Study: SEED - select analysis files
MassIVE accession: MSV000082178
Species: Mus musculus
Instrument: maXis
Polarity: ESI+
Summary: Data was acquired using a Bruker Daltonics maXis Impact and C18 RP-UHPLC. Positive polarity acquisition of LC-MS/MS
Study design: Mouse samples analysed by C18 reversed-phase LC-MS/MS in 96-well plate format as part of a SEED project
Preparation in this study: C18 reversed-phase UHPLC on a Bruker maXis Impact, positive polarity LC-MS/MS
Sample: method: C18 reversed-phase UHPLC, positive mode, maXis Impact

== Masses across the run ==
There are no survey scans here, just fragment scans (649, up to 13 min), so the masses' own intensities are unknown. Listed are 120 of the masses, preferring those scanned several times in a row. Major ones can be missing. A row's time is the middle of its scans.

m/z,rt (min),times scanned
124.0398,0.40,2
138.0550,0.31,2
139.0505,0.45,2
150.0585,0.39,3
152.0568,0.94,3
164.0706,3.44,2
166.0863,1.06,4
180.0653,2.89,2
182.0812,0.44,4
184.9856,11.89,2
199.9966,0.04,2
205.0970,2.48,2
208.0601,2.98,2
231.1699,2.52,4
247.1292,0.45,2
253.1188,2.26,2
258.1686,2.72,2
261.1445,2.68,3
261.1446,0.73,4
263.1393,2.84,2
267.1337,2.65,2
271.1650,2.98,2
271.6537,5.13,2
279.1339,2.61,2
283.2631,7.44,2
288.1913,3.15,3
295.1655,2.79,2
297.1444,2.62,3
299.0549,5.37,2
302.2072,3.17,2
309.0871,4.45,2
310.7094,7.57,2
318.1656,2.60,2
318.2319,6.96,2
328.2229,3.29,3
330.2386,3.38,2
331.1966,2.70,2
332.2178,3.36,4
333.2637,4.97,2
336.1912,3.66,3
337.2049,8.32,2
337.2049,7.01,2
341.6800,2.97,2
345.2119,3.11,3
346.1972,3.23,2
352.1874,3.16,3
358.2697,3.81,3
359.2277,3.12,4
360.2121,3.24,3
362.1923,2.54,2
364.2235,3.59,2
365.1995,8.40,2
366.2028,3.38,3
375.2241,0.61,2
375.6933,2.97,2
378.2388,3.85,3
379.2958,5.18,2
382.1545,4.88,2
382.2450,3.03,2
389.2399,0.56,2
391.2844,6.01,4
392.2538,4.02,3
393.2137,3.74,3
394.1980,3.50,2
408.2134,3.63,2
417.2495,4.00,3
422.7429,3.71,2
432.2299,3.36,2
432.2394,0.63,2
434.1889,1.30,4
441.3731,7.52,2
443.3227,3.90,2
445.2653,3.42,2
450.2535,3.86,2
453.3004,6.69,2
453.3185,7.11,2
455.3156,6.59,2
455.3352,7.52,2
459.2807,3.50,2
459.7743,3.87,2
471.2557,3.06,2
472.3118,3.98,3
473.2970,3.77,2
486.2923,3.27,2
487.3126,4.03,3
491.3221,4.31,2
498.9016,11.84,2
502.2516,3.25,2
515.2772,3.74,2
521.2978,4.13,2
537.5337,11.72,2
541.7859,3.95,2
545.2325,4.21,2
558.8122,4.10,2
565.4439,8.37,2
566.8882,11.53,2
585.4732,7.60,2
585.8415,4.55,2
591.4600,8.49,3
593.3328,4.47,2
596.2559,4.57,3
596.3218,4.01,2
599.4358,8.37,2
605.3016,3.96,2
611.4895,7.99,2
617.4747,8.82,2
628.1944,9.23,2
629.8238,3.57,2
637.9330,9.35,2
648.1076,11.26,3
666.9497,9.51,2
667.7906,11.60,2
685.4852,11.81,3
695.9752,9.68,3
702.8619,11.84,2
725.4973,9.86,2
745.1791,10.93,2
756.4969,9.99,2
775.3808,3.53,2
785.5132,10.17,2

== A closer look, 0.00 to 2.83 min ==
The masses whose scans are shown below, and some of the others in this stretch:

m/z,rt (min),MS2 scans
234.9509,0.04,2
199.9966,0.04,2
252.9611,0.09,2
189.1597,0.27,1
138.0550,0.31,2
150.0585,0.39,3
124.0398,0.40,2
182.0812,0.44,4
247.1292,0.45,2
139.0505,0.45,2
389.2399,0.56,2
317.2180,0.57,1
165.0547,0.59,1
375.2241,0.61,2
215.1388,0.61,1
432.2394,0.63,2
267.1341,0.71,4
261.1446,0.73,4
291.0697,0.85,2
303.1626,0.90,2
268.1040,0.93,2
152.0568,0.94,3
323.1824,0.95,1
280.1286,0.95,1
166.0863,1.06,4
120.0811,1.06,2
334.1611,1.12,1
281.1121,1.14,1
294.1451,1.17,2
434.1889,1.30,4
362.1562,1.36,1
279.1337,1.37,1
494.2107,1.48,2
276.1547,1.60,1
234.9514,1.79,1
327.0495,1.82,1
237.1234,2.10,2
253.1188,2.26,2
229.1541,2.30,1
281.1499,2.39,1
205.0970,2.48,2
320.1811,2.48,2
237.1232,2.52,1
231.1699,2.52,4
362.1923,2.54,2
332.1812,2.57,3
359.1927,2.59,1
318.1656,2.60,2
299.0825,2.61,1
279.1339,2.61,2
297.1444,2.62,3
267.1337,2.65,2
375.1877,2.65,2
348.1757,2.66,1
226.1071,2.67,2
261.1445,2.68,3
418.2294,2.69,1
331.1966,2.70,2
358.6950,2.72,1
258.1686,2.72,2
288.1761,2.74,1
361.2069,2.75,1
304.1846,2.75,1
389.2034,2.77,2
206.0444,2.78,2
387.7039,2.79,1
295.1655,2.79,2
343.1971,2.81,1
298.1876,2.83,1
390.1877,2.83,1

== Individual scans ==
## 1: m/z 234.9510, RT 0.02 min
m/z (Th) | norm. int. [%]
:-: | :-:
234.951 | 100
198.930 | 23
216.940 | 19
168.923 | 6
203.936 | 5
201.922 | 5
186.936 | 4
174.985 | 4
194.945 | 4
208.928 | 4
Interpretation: Likely inorganic or metal-containing ion. (p = 0.80)

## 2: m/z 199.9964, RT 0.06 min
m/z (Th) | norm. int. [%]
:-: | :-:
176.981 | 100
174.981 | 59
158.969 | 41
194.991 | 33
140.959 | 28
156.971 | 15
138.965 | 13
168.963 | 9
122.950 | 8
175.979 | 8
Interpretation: Likely inorganic or metal-containing ion. (p = 0.80)

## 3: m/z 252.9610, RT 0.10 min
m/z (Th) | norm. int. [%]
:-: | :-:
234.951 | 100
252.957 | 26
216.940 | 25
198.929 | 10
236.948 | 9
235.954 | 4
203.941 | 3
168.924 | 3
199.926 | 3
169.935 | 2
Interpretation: Likely inorganic or metal-containing ion. (p = 0.80)

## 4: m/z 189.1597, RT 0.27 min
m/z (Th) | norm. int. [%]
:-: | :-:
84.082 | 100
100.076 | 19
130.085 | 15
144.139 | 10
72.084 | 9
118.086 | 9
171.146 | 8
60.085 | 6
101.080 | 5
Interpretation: Mass differences fit CH3NO to 144.139. The ion is C9H21N2O2+. A better scan would help confirm this. Some main peaks are unassigned, so the spectrum may be mixed.

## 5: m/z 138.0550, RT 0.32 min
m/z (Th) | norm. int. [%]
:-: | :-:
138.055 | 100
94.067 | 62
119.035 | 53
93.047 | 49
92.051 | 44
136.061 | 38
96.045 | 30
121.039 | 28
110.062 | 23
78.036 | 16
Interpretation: Mass differences fit C2H2O to 96.045, CH2O2 to 92.051. The ion is C7H8NO2+. A better scan would help confirm this.

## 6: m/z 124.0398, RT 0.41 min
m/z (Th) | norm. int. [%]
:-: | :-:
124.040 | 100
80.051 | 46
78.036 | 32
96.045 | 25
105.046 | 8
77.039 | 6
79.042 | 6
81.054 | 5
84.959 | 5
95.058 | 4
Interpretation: Mass differences fit CO to 96.045. The ion is C6H6NO2+. A better scan would help confirm this.

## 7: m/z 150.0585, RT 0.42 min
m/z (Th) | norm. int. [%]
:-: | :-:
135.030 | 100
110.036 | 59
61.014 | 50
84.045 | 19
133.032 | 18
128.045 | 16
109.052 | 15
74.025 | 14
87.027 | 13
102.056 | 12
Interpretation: Mass differences fit NH3 to 133.032, CH4S to 102.056. The ion is C5H12NO2S+. Some main peaks are unassigned, so the spectrum may be mixed.

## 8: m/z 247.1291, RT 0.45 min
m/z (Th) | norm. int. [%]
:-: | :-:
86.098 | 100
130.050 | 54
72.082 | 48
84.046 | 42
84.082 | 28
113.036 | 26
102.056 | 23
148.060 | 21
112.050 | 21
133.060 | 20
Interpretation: Tentative composition C10H19N2O5+.

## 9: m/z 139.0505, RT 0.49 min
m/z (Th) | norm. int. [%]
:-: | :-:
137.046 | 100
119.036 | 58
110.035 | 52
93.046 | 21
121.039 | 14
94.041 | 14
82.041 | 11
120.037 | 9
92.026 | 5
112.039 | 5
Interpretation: Mass differences fit H2O to 121.039, CH2O2 to 93.046. Likely Urocanic acid, O=C(O)C=Cc1cnc[nH]1 (C6H6N2O2, [M+H]+). Some main peaks are unassigned, so the spectrum may be mixed.

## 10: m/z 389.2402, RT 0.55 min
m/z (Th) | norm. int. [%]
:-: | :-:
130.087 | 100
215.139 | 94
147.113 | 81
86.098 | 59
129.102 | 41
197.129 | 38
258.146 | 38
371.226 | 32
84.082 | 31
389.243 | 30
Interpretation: [M+H]+ of C17H32N4O6; a weak lead is glutamylleucyllysine, CC(C)CC(NC(=O)C(N)CCC(=O)O)C(=O)NC(CCCCN)C(=O)O or something close to it. (p = 0.52). Class: Polypeptides.
Structure candidates for C17H32N4O6 [M+H]+, most likely first: glutamylleucyllysine, CC(C)CC(NC(=O)C(N)CCC(=O)O)C(=O)NC(CCCCN)C(=O)O 0.21 | leucylglutamyllysine, CC(C)CC(N)C(=O)NC(CCC(=O)O)C(=O)NC(CCCCN)C(=O)O 0.09 | glutamylisoleucyllysine, CCC(C)C(NC(=O)C(N)CCC(=O)O)C(=O)NC(CCCCN)C(=O)O 0.06 | IEK, CCC(C)C(N)C(=O)NC(CCC(=O)O)C(=O)NC(CCCCN)C(=O)O 0.04 | something else 0.60

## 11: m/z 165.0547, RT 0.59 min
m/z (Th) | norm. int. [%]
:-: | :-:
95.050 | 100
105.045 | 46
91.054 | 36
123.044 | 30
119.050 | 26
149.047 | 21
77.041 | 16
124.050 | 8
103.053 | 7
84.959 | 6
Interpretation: Mass differences fit C2H2O to 123.044, CH2O2 to 119.050, C2H2O3 to 91.054. The ion is C9H9O3+. A better scan would help confirm this. (p = 0.97)

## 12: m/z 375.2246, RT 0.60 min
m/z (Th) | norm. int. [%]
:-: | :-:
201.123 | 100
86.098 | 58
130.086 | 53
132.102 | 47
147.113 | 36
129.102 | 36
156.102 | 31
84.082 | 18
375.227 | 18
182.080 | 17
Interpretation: [M+H]+ of C16H30N4O6; a weak lead is aspartylisoleucyllysine, CCC(C)C(NC(=O)C(N)CC(=O)O)C(=O)NC(CCCCN)C(=O)O or something close to it. (p = 0.52).
Structure candidates for C16H30N4O6 [M+H]+, most likely first: aspartylisoleucyllysine, CCC(C)C(NC(=O)C(N)CC(=O)O)C(=O)NC(CCCCN)C(=O)O 0.06 | aspartylleucyllysine, CC(C)CC(NC(=O)C(N)CC(=O)O)C(=O)NC(CCCCN)C(=O)O 0.04 | something else 0.90

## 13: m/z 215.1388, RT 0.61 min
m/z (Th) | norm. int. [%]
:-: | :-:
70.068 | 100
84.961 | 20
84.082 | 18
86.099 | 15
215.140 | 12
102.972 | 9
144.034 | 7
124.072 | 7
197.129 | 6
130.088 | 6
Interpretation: The ion is C10H19N2O3+. A better scan would help confirm this. Some main peaks are unassigned, so the spectrum may be mixed.

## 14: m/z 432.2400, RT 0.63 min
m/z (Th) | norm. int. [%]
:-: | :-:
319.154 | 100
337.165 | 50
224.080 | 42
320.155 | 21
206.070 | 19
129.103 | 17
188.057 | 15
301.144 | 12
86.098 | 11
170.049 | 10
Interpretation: No confident match or formula.

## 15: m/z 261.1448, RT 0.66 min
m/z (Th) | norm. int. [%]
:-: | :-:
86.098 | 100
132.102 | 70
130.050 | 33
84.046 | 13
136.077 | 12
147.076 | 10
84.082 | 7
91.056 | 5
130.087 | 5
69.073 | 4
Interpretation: Mass differences fit C5H7NO3 to 132.102. Fragments: 147.076 C5H11N2O3+, 132.102 C6H14NO2+, 130.087 C6H12NO2+, 130.050 C5H8NO3+, 84.082 C5H10N+. C11H21N2O5+; most likely C11H20N2O5 as [M+H]+. No structure assigned. (p = 0.96).
Structure candidates for C11H20N2O5 [M+H]+, most likely first: gamma-Glutamylleucine, CC(C)CC(NC(=O)CCC(N)C(=O)O)C(=O)O 0.22 | gamma-Glu-Ile, CCC(C)C(NC(=O)CCC(N)C(=O)O)C(=O)O 0.09 | 2-[[(4S)-4-amino-4-carboxybutanoyl]amino]hexanoic acid, CCCCC(NC(=O)CCC(N)C(=O)O)C(=O)O 0.05 | Glu-Leu, CC(C)CC(NC(=O)C(N)CCC(=O)O)C(=O)O 0.04 | something else 0.60

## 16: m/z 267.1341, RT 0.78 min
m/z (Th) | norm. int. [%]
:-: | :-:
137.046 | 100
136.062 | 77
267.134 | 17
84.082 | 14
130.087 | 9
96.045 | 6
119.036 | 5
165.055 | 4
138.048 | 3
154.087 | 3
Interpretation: The ion is C13H19N2O4+. A better scan would help confirm this.

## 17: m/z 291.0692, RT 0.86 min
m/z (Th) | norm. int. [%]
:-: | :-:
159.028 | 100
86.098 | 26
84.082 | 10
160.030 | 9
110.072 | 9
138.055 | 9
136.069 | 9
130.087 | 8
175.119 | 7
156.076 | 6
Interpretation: Mass differences fit C5H8O4 to 159.028. Tentative composition C10H12N4NaO5+. Another ion of the same compound would help confirm this. (p = 0.59)

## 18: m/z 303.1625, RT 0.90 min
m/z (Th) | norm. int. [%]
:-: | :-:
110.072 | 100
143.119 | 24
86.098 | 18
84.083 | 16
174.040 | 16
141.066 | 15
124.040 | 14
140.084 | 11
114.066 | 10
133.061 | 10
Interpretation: By mass alone: 110.072 C5H8N3+. Often a marker: 110.072 (histidine immonium); isomers are possible.

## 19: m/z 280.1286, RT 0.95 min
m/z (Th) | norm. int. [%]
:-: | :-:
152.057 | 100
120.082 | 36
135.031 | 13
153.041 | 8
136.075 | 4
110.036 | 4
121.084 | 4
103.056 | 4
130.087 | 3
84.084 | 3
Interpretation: The ion is C13H18N3O4+.

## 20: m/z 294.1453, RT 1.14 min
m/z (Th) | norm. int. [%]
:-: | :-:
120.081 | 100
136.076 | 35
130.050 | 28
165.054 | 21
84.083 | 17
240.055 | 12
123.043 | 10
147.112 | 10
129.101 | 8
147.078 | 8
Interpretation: Likely Phe-Gln, NC(=O)CCC(NC(=O)C(N)Cc1ccccc1)C(=O)O or a close isomer (C14H19N3O4, [M+H]+). (p = 0.81)

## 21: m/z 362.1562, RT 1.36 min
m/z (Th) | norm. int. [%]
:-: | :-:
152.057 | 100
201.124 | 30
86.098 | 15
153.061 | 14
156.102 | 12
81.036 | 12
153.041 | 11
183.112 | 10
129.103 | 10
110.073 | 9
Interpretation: C14H24N3O8+; most likely C14H23N3O8 as [M+H]+. No structure assigned. A better scan would help confirm this. (p = 0.77)

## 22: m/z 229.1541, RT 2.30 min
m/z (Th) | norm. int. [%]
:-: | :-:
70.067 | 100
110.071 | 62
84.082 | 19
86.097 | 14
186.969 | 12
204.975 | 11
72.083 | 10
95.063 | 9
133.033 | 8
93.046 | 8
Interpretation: Assigned ions: 86.097 C5H12N+, 84.082 C5H10N+. C11H21N2O3+; most likely C11H20N2O3 as [M+H]+. No structure assigned. Some main peaks are unassigned, so the spectrum may be mixed.

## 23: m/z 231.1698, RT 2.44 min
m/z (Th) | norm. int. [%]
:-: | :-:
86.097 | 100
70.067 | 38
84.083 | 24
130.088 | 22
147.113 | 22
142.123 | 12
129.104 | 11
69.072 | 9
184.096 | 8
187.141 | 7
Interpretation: C11H23N2O3+; most likely C11H22N2O3 as [M+H]+. No structure assigned. (p = 0.91) Class: Carboxylic acids and derivatives. A better scan would help confirm this.

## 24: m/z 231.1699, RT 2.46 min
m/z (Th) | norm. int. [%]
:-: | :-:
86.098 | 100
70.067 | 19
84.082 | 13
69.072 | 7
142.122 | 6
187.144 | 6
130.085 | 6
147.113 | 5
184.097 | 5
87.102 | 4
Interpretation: The ion is C11H23N2O3+. A better scan would help confirm this.

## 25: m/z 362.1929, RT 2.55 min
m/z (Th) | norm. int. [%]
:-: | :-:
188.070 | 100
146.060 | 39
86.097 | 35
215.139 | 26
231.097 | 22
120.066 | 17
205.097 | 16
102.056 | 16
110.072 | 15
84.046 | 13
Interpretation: C15H28N3O7+; most likely C15H27N3O7 as [M+H]+. No structure assigned. A better scan would help confirm this. (p = 0.80).
Structure candidates for C15H27N3O7 [M+H]+, most likely first: Thr-Glu-Leu, CC(C)CC(NC(=O)C(CCC(=O)O)NC(=O)C(N)C(C)O)C(=O)O 0.11 | Thr-Glu-Ile, CCC(C)C(NC(=O)C(CCC(=O)O)NC(=O)C(N)C(C)O)C(=O)O 0.10 | something else 0.79

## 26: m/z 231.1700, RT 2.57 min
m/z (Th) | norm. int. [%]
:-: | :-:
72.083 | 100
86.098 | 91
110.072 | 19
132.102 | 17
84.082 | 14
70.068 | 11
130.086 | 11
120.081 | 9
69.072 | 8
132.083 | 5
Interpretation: The ion is C11H23N2O3+. A better scan would help confirm this.

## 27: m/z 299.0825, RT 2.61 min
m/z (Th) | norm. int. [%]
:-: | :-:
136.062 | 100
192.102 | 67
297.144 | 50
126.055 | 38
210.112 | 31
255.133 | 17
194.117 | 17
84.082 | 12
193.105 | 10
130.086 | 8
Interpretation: By mass alone: 126.055 C6H8NO2+.

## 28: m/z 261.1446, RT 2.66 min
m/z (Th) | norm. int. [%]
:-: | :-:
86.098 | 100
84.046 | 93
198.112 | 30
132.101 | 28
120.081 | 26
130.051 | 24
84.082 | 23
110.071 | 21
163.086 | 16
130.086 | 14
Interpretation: Mass differences fit C5H7NO3 to 132.101. [M+H]+ of C11H20N2O5; a weak lead is gamma-Glutamylleucine, CC(C)CC(NC(=O)CCC(N)C(=O)O)C(=O)O or something close to it. (p = 0.59). Class: Carboxylic acids and derivatives.
Structure candidates for C11H20N2O5 [M+H]+, most likely first: gamma-Glutamylleucine, CC(C)CC(NC(=O)CCC(N)C(=O)O)C(=O)O 0.25 | gamma-Glu-Ile, CCC(C)C(NC(=O)CCC(N)C(=O)O)C(=O)O 0.21 | Glu-Leu, CC(C)CC(NC(=O)C(N)CCC(=O)O)C(=O)O 0.06 | something else 0.48

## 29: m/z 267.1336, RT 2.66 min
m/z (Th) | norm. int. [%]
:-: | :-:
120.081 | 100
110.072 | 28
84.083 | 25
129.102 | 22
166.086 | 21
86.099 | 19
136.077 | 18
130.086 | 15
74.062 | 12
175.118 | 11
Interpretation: [M+H]+ of C13H18N2O4; a weak lead is H-Thr-Phe-OH, CC(O)C(N)C(=O)NC(Cc1ccccc1)C(=O)O or something close to it. (p = 0.57).
Structure candidates for C13H18N2O4 [M+H]+, most likely first: H-Thr-Phe-OH, CC(O)C(N)C(=O)NC(Cc1ccccc1)C(=O)O 0.18 | something else 0.82

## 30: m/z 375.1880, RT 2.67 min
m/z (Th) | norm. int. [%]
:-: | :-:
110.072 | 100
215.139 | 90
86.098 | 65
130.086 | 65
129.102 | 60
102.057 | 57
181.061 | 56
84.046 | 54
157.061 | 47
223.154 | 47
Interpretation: Tentative composition C15H27N4O7+. A better scan would help confirm this. (p = 0.68)

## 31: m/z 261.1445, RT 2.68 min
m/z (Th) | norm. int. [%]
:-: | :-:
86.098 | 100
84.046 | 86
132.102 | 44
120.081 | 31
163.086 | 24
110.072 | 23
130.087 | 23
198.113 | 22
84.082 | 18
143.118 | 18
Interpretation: Mass differences fit C5H7NO3 to 132.102. Fragments: 198.113 C10H16NO3+, 132.102 C6H14NO2+, 130.087 C6H12NO2+, 84.082 C5H10N+. The ion is C11H21N2O5+. (p = 0.97) Class: Carboxylic acids and derivatives.

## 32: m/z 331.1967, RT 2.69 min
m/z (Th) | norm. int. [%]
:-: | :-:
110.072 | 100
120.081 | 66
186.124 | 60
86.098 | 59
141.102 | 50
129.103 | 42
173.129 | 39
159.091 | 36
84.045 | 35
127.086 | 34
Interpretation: C14H27N4O5+; most likely C14H26N4O5 as [M+H]+. No structure assigned. A better scan would help confirm this. (p = 0.76).
Structure candidates for C14H26N4O5 [M+H]+, most likely first: Asn-Val-Val, CC(C)C(NC(=O)C(NC(=O)C(N)CC(N)=O)C(C)C)C(=O)O 0.44 | something else 0.56

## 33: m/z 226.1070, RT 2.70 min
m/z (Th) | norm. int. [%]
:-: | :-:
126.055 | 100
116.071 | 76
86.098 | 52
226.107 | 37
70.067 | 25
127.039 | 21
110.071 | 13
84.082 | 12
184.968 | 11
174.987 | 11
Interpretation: C11H16NO4+; most likely C11H15NO4 as [M+H]+. No structure assigned. A better scan would help confirm this. (p = 0.90).
Structure candidates for C11H15NO4 [M+H]+, most likely first: 5-(3-hydroxy-2-methyl-4-oxo-1-pyridinyl)pentanoic acid, Cc1c(O)c(=O)ccn1CCCCC(=O)O 0.20 | something else 0.80

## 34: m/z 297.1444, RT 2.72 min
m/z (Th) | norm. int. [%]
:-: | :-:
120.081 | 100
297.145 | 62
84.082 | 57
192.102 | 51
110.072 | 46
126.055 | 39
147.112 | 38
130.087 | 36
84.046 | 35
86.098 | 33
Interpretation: C14H21N2O5+; most likely C14H20N2O5 as [M+H]+. No structure assigned. A better scan would help confirm this. (p = 0.92).
Structure candidates for C14H20N2O5 [M+H]+, most likely first: CC(=O)NC(CCCCn1cc(O)c(=O)cc1C)C(=O)O (in silico) 0.07 | CC(=O)NC(CCCCn1ccc(=O)c(O)c1C)C(=O)O (in silico) 0.05 | CC(=O)NC(CCCCNCC(=O)c1ccco1)C(=O)O (in silico) 0.04 | something else 0.84

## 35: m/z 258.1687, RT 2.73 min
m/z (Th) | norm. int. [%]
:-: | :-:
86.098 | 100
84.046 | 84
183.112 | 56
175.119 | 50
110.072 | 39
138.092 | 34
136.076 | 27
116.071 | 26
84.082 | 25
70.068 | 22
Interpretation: By mass alone: 110.072 C5H8N3+. Often a marker: 110.072 (histidine immonium); isomers are possible.

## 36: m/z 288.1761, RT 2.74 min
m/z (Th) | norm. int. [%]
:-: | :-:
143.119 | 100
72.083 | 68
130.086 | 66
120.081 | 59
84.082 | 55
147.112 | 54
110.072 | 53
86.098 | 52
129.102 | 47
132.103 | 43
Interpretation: By mass alone: 143.119 C7H15N2O+, 132.103 C6H14NO2+.

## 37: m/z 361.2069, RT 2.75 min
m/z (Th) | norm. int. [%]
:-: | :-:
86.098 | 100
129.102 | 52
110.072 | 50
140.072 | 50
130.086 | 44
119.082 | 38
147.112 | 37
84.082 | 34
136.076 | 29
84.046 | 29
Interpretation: C15H29N4O6+; most likely C15H28N4O6 as [M+H]+. No structure assigned. (p = 0.90)

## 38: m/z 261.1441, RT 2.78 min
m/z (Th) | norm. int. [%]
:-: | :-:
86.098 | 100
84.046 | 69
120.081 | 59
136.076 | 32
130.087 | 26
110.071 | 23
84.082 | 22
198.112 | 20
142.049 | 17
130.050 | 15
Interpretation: The ion is C11H21N2O5+. A better scan would help confirm this. (p = 0.95)

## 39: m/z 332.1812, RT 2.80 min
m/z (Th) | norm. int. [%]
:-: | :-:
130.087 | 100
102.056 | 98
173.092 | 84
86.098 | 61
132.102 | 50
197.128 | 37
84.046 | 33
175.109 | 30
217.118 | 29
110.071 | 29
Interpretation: C14H26N3O6+; most likely C14H25N3O6 as [M+H]+. No structure assigned. (p = 0.86)

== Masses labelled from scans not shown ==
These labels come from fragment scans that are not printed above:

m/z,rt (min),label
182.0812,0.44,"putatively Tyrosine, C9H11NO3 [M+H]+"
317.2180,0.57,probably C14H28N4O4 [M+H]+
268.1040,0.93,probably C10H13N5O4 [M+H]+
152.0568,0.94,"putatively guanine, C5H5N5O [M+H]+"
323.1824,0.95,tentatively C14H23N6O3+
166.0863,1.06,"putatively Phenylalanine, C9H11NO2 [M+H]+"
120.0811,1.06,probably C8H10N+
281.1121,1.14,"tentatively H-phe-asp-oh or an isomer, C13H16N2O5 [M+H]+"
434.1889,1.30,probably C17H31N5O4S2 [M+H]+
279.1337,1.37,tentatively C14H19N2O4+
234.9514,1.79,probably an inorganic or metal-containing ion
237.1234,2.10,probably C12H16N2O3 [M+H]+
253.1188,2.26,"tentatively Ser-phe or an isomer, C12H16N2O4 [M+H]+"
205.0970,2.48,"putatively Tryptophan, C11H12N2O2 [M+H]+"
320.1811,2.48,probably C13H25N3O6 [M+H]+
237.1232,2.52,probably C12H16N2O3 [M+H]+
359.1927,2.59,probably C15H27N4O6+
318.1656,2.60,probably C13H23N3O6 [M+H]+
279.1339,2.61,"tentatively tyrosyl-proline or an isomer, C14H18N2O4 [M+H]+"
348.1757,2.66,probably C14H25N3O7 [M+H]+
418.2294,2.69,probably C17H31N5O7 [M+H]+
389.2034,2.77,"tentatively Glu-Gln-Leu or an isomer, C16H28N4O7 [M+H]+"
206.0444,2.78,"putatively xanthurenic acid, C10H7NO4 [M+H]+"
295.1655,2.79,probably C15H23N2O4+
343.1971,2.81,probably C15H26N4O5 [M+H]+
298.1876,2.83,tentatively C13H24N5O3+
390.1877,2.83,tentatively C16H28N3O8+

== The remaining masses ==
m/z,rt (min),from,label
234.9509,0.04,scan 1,probably an inorganic or metal-containing ion
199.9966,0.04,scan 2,probably an inorganic or metal-containing ion
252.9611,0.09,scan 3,probably an inorganic or metal-containing ion
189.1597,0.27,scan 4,probably C9H21N2O2+ (the spectrum may be mixed)
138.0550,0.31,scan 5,probably C7H8NO2+
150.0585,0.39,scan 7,probably C5H12NO2S+ (the spectrum may be mixed)
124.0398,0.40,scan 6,probably C6H6NO2+
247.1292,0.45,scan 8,tentatively C10H19N2O5+
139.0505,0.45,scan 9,"likely Urocanic acid, C6H6N2O2 [M+H]+ (the spectrum may be mixed)"
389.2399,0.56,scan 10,"tentatively glutamylleucyllysine or an isomer, C17H32N4O6 [M+H]+"
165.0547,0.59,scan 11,probably C9H9O3+
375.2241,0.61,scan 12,"tentatively aspartylisoleucyllysine or an isomer, C16H30N4O6 [M+H]+"
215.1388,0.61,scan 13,probably C10H19N2O3+ (the spectrum may be mixed)
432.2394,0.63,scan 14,unassigned
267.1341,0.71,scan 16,probably C13H19N2O4+
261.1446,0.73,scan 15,probably C11H20N2O5 [M+H]+
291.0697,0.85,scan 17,tentatively C10H12N4NaO5+
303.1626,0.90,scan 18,unassigned
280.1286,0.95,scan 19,probably C13H18N3O4+
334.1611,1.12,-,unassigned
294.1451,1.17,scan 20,"likely Phe-Gln or an isomer, C14H19N3O4 [M+H]+"
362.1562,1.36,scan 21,probably C14H23N3O8 [M+H]+
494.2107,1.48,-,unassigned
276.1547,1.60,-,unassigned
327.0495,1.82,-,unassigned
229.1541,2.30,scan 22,probably C11H20N2O3 [M+H]+ (the spectrum may be mixed)
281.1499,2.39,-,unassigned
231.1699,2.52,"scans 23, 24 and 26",probably C11H22N2O3 [M+H]+
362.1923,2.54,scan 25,probably C15H27N3O7 [M+H]+
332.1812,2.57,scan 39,probably C14H25N3O6 [M+H]+
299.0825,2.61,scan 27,unassigned
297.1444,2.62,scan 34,probably C14H20N2O5 [M+H]+
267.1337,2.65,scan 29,"tentatively H-Thr-Phe-OH or an isomer, C13H18N2O4 [M+H]+"
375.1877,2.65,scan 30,tentatively C15H27N4O7+
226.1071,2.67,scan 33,probably C11H15NO4 [M+H]+
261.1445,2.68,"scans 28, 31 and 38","tentatively gamma-Glutamylleucine or an isomer, C11H20N2O5 [M+H]+"
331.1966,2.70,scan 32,probably C14H26N4O5 [M+H]+
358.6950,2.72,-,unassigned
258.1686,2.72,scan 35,unassigned
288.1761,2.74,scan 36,unassigned
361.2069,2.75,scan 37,probably C15H28N4O6 [M+H]+
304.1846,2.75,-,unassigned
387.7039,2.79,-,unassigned